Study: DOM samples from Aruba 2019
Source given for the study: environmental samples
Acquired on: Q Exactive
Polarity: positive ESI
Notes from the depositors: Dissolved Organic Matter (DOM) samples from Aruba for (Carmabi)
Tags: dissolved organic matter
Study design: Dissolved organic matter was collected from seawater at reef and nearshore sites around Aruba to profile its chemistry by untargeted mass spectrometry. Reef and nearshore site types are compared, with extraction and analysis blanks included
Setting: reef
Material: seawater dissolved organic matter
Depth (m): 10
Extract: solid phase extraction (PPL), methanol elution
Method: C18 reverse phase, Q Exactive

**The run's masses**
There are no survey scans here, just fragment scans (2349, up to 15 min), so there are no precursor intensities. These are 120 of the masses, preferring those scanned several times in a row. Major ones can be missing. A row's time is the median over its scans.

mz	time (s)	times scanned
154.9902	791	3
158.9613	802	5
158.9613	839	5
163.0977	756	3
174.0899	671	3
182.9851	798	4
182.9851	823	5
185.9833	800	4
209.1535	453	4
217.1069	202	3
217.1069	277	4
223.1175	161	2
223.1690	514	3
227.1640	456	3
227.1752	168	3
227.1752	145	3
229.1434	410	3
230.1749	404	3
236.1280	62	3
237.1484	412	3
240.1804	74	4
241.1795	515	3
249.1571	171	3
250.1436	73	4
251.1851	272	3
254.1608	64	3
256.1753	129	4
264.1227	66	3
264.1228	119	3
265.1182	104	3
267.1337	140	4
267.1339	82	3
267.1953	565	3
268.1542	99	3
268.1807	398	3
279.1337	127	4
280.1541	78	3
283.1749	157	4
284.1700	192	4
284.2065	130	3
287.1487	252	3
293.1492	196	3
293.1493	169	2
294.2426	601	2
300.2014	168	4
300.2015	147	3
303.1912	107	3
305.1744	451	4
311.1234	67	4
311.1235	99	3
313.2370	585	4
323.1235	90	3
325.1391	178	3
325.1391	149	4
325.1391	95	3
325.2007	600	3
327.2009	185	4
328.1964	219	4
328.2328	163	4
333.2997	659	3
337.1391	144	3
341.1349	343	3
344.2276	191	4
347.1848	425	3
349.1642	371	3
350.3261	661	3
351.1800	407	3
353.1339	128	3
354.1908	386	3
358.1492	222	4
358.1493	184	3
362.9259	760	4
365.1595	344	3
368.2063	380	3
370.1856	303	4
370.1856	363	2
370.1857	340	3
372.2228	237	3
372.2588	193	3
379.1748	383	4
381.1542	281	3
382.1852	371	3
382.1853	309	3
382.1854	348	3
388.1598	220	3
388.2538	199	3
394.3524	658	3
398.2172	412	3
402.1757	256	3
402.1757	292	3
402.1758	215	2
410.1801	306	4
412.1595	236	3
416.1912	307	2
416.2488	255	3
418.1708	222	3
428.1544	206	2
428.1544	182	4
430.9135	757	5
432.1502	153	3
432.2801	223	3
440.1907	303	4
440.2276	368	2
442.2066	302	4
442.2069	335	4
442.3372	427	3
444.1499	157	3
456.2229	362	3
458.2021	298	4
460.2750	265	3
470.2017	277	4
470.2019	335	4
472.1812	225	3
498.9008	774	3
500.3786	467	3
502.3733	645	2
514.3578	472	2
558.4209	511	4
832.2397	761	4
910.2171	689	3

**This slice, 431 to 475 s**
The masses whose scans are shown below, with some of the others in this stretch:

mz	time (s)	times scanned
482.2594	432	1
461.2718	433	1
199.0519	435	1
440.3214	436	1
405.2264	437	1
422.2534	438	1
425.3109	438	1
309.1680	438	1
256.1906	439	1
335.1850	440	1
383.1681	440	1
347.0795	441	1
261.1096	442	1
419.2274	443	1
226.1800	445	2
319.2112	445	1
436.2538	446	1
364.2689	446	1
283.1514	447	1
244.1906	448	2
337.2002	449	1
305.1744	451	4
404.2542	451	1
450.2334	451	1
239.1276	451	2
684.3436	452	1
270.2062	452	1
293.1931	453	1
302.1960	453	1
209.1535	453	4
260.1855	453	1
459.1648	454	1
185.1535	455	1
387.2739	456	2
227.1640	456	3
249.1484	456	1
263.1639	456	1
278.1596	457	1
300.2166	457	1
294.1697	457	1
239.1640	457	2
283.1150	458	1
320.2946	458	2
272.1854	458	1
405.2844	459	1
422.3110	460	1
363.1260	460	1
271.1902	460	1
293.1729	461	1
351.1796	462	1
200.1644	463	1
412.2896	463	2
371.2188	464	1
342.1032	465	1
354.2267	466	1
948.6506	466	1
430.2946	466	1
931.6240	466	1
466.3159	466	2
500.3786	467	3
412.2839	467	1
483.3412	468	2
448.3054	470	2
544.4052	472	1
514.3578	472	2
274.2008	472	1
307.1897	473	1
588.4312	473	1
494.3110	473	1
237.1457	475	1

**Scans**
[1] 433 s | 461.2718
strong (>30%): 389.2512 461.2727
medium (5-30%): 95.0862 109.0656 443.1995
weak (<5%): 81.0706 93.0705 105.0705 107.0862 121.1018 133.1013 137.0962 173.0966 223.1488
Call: Best ion formula, uncertain: C19H37N6O7+. The call may need more than this one scan.

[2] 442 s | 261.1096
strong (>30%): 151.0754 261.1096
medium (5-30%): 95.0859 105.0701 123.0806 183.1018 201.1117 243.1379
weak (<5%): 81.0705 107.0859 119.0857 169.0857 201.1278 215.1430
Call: Ion C13H18NaO4+, likely [M+Na]+ of C13H18O4; structure open. A better scan would help confirm this.

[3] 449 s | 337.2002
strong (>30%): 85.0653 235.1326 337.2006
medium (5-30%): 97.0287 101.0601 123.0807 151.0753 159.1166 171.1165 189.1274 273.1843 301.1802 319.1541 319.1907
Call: Assigned product ions: 235.1326 C14H19O3+, 85.0653 C5H9O+. The ion is C19H29O5+.

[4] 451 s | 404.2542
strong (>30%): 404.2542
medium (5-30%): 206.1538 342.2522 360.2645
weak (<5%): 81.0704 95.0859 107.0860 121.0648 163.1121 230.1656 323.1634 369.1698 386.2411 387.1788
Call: Assigned product ions: 360.2645 C21H34N3O2+, 206.1538 C13H20NO+. Best ion formula, uncertain: C22H34N3O4+.
Candidates for C22H33N3O4 [M+H]+, with the chance of each: Crambescidin acid, CCC1C=CCCC2(CC3CCC4C(C(=O)O)C5(CCCC(C)O5)N=C(N2)N34)O1: 10% | none of these: 90%

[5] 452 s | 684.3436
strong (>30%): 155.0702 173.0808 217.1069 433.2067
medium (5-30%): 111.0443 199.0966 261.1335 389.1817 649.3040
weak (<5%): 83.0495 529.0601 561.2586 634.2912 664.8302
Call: Assigned product ions: 217.1069 C10H17O5+, 173.0808 C8H13O4+, 155.0702 C8H11O3+. Ion C30H54NO16+, likely [M+NH4]+ of C30H50O16; structure open.

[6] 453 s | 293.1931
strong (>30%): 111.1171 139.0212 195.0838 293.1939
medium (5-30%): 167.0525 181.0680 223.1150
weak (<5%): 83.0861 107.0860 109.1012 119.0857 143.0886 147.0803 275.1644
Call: Assigned product ions: 195.0838 C11H15OS+, 181.0680 C10H13OS+, 139.0212 C7H7OS+, 111.1171 C8H15+. The ion is C18H29OS+.

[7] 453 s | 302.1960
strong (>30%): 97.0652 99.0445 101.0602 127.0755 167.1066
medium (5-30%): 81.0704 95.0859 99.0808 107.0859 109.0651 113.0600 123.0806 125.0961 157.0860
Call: Fragments: 167.1066 C10H15O2+, 127.0755 C7H11O2+, 99.0445 C5H7O2+, 97.0652 C6H9O+. The ion is C15H28NO5+.

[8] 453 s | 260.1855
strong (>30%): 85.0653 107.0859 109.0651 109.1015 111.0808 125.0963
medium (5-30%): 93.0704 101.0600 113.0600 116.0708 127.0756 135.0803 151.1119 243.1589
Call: Fragment formulas: 109.1015 C8H13+, 109.0651 C7H9O+, 107.0859 C8H11+, 85.0653 C5H9O+. The ion is C13H26NO4+.

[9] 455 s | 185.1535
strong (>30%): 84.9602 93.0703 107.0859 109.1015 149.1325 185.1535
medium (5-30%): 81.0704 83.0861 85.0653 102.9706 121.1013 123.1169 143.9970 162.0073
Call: Fragments: 149.1325 C11H17+, 109.1015 C8H13+, 107.0859 C8H11+, 93.0703 C7H9+. Ion C11H21O2+, likely [M+H]+ of C11H20O2; structure open.

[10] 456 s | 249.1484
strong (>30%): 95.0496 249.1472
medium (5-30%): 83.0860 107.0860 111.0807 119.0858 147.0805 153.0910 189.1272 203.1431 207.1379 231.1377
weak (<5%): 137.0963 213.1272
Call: Assigned product ions: 231.1377 C15H19O2+, 111.0807 C7H11O+, 95.0496 C6H7O+. The ion is C15H21O3+.

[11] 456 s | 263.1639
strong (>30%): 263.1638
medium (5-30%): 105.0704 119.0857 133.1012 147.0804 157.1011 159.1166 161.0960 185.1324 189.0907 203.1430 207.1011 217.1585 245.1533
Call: Fragment formulas: 245.1533 C16H21O2+, 203.1430 C14H19O+, 161.0960 C11H13O+, 147.0804 C10H11O+, 133.1012 C10H13+, 119.0857 C9H11+. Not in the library, but it fragments like Damsin (C=C1C(=O)OC2C1CCC(C)C1CCC(=O)C12C) offset by +14.0157 = +CH2. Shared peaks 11, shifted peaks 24. Likely C16H22O3, observed as [M+H]+. The formula is firmer than the structure.

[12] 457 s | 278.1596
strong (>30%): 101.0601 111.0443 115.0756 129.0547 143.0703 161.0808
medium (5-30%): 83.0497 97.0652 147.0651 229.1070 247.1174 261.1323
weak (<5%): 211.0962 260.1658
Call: Fragment formulas: 143.0703 C7H11O3+, 111.0443 C6H7O2+, 101.0601 C5H9O2+. The ion is C12H24NO6+.

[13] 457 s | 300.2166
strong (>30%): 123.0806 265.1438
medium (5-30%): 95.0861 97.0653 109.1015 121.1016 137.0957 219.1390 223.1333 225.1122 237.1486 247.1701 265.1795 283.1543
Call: Peaks explained: 123.0806 C8H11O+, 109.1015 C8H13+. Ion C16H30NO4+, likely [M+NH4]+ of C16H26O4; structure open.

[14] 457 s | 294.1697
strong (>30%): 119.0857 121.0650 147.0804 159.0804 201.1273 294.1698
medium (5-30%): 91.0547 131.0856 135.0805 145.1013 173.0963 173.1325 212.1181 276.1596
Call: Assigned ions: 201.1273 C14H17O+, 159.0804 C11H11O+, 147.0804 C10H11O+, 131.0856 C10H11+, 121.0650 C8H9O+, 119.0857 C9H11+. The ion is C16H24NO4+.

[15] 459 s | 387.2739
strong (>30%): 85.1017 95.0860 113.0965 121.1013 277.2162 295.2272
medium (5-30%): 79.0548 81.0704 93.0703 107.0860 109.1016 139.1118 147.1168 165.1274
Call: Peaks explained: 295.2272 C18H31O3+, 277.2162 C18H29O2+, 121.1013 C9H13+. The ion is C21H39O6+.

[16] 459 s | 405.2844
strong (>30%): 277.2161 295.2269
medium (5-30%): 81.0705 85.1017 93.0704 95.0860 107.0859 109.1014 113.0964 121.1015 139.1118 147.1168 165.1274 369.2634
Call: Precursor loses 2 H2O to 369.2634. Peaks explained: 295.2269 C18H31O3+, 277.2161 C18H29O2+, 165.1274 C11H17O+, 121.1015 C9H13+, 113.0964 C7H13O+, 95.0860 C7H11+. A weak lead: MG 18:1;O3, C21H40O7, [M+H]+.

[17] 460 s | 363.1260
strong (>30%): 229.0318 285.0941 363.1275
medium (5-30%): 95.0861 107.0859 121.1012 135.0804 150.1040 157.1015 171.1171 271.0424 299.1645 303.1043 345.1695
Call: Tentative formulas, best first: C19H23O5S+ 0.67; C13H24NaO10+ 0.20. If C19H23O5S+: peaks explained: 285.0941 C17H17O2S+, 229.0318 C13H9O2S+, 135.0804 C9H11O+.

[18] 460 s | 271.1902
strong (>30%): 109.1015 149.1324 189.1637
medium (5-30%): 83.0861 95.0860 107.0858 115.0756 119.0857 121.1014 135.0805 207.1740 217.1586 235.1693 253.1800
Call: Peaks explained: 189.1637 C14H21+, 149.1324 C11H17+, 109.1015 C8H13+. Ion C15H27O4+, likely [M+H]+ of C15H26O4; structure open.

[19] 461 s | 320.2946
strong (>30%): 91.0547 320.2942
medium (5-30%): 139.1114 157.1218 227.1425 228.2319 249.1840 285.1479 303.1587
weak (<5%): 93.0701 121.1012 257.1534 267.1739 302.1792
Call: The ion is C21H38NO+.

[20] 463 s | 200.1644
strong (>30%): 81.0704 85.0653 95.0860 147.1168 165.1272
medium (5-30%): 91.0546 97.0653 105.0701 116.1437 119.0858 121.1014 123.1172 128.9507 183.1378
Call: Fragments: 147.1168 C11H15+, 95.0860 C7H11+, 85.0653 C5H9O+, 81.0704 C6H9+. The ion is C11H22NO2+.

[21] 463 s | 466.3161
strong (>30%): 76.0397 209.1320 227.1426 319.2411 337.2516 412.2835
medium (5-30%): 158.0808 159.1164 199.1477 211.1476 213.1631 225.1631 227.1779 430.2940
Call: Assigned ions: 227.1426 C16H19O+, 213.1631 C16H21+, 209.1320 C16H17+, 199.1477 C15H19+, 158.0808 C7H12NO3+, 76.0397 C2H6NO2+. Putatively glycocholic acid (C26H43NO6, [M+H]+): CC(CCC(=O)NCC(=O)O)C1CCC2C3C(O)CC4CC(O)CCC4(C)C3CC(O)C12C

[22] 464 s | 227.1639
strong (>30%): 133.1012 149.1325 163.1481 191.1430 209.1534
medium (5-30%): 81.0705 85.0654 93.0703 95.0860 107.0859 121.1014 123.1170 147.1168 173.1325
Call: Assigned product ions: 209.1534 C13H21O2+, 149.1325 C11H17+. The ion is C13H23O3+.

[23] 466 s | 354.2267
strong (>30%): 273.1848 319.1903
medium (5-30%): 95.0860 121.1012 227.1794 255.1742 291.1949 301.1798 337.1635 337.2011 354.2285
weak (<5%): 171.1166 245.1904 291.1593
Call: Peaks explained: 319.1903 C19H27O4+, 273.1848 C18H25O2+. The ion is C19H32NO5+.

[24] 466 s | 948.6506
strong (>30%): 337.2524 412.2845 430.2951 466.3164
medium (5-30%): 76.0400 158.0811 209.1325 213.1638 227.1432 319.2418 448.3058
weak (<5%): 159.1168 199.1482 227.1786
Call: Elutes with scan 21, and the two masses fit one molecule, C26H43NO6, as [M+H]+ there and [2M+NH4]+ here. [2M+NH4]+ of C26H43NO6; best candidate, uncertain: glycocholic acid, CC(CCC(=O)NCC(=O)O)C1CCC2C3C(O)CC4CC(O)CCC4(C)C3CC(O)C12C. This ion alone may not settle the call.

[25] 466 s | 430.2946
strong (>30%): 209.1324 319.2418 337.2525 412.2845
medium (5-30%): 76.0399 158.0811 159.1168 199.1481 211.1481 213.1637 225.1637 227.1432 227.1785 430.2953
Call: Comes out with scan 21, and the two masses fit one molecule, C26H43NO6, as [M+H]+ there and [M+H-2H2O]+ here. So this ion is probably C26H40NO4+.

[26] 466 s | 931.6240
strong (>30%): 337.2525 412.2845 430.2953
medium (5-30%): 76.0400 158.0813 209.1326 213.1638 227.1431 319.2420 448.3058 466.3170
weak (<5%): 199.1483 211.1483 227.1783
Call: Appears at about the same time as scan 21, and together they fit one molecule, C26H43NO6, as [M+H]+ there and [2M+H]+ here. That would make the ion C52H87N2O12+.

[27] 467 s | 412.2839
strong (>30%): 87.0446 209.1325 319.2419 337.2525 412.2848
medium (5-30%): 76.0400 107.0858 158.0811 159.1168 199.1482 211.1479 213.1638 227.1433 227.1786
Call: Assigned product ions: 337.2525 C24H33O+, 87.0446 C4H7O2+. The ion is C26H38NO3+. Possibly formed in the source.

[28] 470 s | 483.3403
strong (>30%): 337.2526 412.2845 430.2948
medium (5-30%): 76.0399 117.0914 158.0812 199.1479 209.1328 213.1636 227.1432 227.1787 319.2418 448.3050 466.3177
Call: Comes out with scan 21, and the two masses fit one molecule, C26H43NO6, as [M+H]+ there and [M+NH4]+ here. Precursor loses H2O + NH3 to 448.3050. Fragment formulas: 430.2948 C26H40NO4+, 412.2845 C26H38NO3+, 337.2526 C24H33O+. [M+NH4]+ of C26H43NO6, probably glycocholic acid, CC(CCC(=O)NCC(=O)O)C1CCC2C3C(O)CC4CC(O)CCC4(C)C3CC(O)C12C.
Candidates for C26H43NO6 [M+NH4]+, with the chance of each: glycocholic acid, CC(CCC(=O)NCC(=O)O)C1CCC2C3C(O)CC4CC(O)CCC4(C)C3CC(O)C12C: 71% | glycohyocholic acid, CC(CCC(=O)NCC(=O)O)C1CCC2C3C(O)C(O)C4CC(O)CCC4(C)C3CCC12C: 6% | CC(CCC(=O)NCC(=O)O)C1CCC2C3(O)CCC4CC(O)CCC4(C)C3CC(O)C12C: 3% | none of these: 20%

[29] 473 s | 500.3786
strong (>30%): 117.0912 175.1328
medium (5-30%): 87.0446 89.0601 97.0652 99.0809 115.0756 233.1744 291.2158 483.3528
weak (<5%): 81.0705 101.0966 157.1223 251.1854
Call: Assigned ions: 175.1328 C9H19O3+, 117.0912 C6H13O2+, 115.0756 C6H11O2+. [M+NH4]+ of C24H50O9, probably PPG (8), CC(O)COC(C)COC(C)COC(C)COC(C)COC(C)COC(C)COC(C)CO.
Candidates for C24H50O9 [M+NH4]+, with the chance of each: PPG (8), CC(O)COC(C)COC(C)COC(C)COC(C)COC(C)COC(C)COC(C)CO: 76% | OCCCOCCCOCCCOCCCOCCCOCCCOCCCOCCCO: 5% | CC(O)COC(C)COC(C)COC(C)COCC(C)OCC(C)OCC(C)OCC(C)O: 4% | none of these: 15%

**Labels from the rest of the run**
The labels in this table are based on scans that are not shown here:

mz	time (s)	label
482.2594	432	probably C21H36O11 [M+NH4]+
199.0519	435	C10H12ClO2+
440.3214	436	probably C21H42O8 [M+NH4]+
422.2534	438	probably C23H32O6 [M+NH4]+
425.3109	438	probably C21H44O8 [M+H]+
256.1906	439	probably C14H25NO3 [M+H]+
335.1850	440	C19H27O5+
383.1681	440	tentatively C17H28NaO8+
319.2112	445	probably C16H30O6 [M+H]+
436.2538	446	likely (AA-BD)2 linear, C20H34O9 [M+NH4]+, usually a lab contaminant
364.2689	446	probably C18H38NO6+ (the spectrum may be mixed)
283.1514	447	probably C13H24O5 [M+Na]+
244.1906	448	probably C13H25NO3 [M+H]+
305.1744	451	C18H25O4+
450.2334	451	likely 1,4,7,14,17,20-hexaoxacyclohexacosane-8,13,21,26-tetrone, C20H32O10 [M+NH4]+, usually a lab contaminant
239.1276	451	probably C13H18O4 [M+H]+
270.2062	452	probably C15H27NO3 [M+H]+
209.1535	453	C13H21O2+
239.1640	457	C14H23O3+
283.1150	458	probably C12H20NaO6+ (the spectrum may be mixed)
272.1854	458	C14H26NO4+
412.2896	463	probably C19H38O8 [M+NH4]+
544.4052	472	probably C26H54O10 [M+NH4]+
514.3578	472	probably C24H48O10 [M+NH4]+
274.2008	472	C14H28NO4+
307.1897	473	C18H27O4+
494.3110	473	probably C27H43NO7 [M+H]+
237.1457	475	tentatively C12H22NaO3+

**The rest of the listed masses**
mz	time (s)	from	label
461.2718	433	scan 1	tentatively C19H37N6O7+
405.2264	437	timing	probably [M+H]+ of the molecule that gives 422.2534 (C23H32O6)
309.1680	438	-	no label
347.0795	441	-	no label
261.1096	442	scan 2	probably C13H18O4 [M+Na]+
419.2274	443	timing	probably [M+H]+ of the molecule that gives 436.2538 (likely (AA-BD)2 linear), usually a lab contaminant
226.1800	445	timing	probably [M+H-H2O]+ of the molecule that gives 244.1906 (C13H25NO3)
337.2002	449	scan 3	C19H29O5+
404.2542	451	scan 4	tentatively C22H34N3O4+
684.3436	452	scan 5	probably C30H50O16 [M+NH4]+
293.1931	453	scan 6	C18H29OS+
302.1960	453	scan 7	C15H28NO5+
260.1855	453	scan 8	C13H26NO4+
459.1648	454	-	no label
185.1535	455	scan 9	probably C11H20O2 [M+H]+
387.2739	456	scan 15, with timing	probably [M+H-H2O]+ of the molecule that gives 405.2844 (tentatively MG 18:1;O3)
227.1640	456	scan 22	C13H23O3+
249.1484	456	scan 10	C15H21O3+
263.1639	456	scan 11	probably C16H22O3 [M+H]+
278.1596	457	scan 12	C12H24NO6+
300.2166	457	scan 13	probably C16H26O4 [M+NH4]+
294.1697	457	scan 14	C16H24NO4+
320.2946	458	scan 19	C21H38NO+
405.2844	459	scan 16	tentatively MG 18:1;O3, C21H40O7 [M+H]+
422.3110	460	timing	probably [M+NH4]+ of the molecule that gives 405.2844 (tentatively MG 18:1;O3)
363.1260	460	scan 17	no label
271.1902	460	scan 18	probably C15H26O4 [M+H]+
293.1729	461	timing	probably [M+Na]+ of the molecule that gives 271.1902 (C15H26O4)
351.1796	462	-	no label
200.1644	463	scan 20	C11H22NO2+
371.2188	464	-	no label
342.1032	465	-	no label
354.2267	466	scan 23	C19H32NO5+
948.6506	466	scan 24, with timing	probably [2M+NH4]+ of the molecule that gives 466.3159 (putatively glycocholic acid)
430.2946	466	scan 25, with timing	probably [M+H-2H2O]+ of the molecule that gives 466.3159 (putatively glycocholic acid)
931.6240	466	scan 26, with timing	probably [2M+H]+ of the molecule that gives 466.3159 (putatively glycocholic acid)
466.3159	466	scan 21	putatively glycocholic acid, C26H43NO6 [M+H]+
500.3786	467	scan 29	likely PPG (8), C24H50O9 [M+NH4]+, usually a lab contaminant
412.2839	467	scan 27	C26H38NO3+
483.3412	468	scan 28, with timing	probably [M+NH4]+ of the molecule that gives 466.3159 (putatively glycocholic acid)
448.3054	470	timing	probably [M+H-H2O]+ of the molecule that gives 466.3159 (putatively glycocholic acid)
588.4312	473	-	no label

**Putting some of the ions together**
- At 438 s, 2 masses probably come from one molecule, C23H32O6: 422.2534 [M+NH4]+ and 405.2264 [M+H]+.
- At 446 s, 2 masses probably come from one molecule, likely (AA-BD)2 linear (C20H34O9), usually a lab contaminant: 436.2538 [M+NH4]+ and 419.2274 [M+H]+.
- At 448 s, 2 masses probably come from one molecule, C13H25NO3: 244.1906 [M+H]+ and 226.1800 [M+H-H2O]+.
- At 459 s, 3 masses probably come from one molecule, tentatively MG 18:1;O3 (C21H40O7): 405.2844 [M+H]+, 422.3110 [M+NH4]+ and 387.2739 [M+H-H2O]+.
- At 460 s, 2 masses probably come from one molecule, C15H26O4: 271.1902 [M+H]+ and 293.1729 [M+Na]+.
- At 466 s, 6 masses probably come from one molecule, putatively glycocholic acid (C26H43NO6): 466.3159 [M+H]+, 483.3412 [M+NH4]+, 448.3054 [M+H-H2O]+, 430.2946 [M+H-2H2O]+, 931.6240 [2M+H]+ and 948.6506 [2M+NH4]+.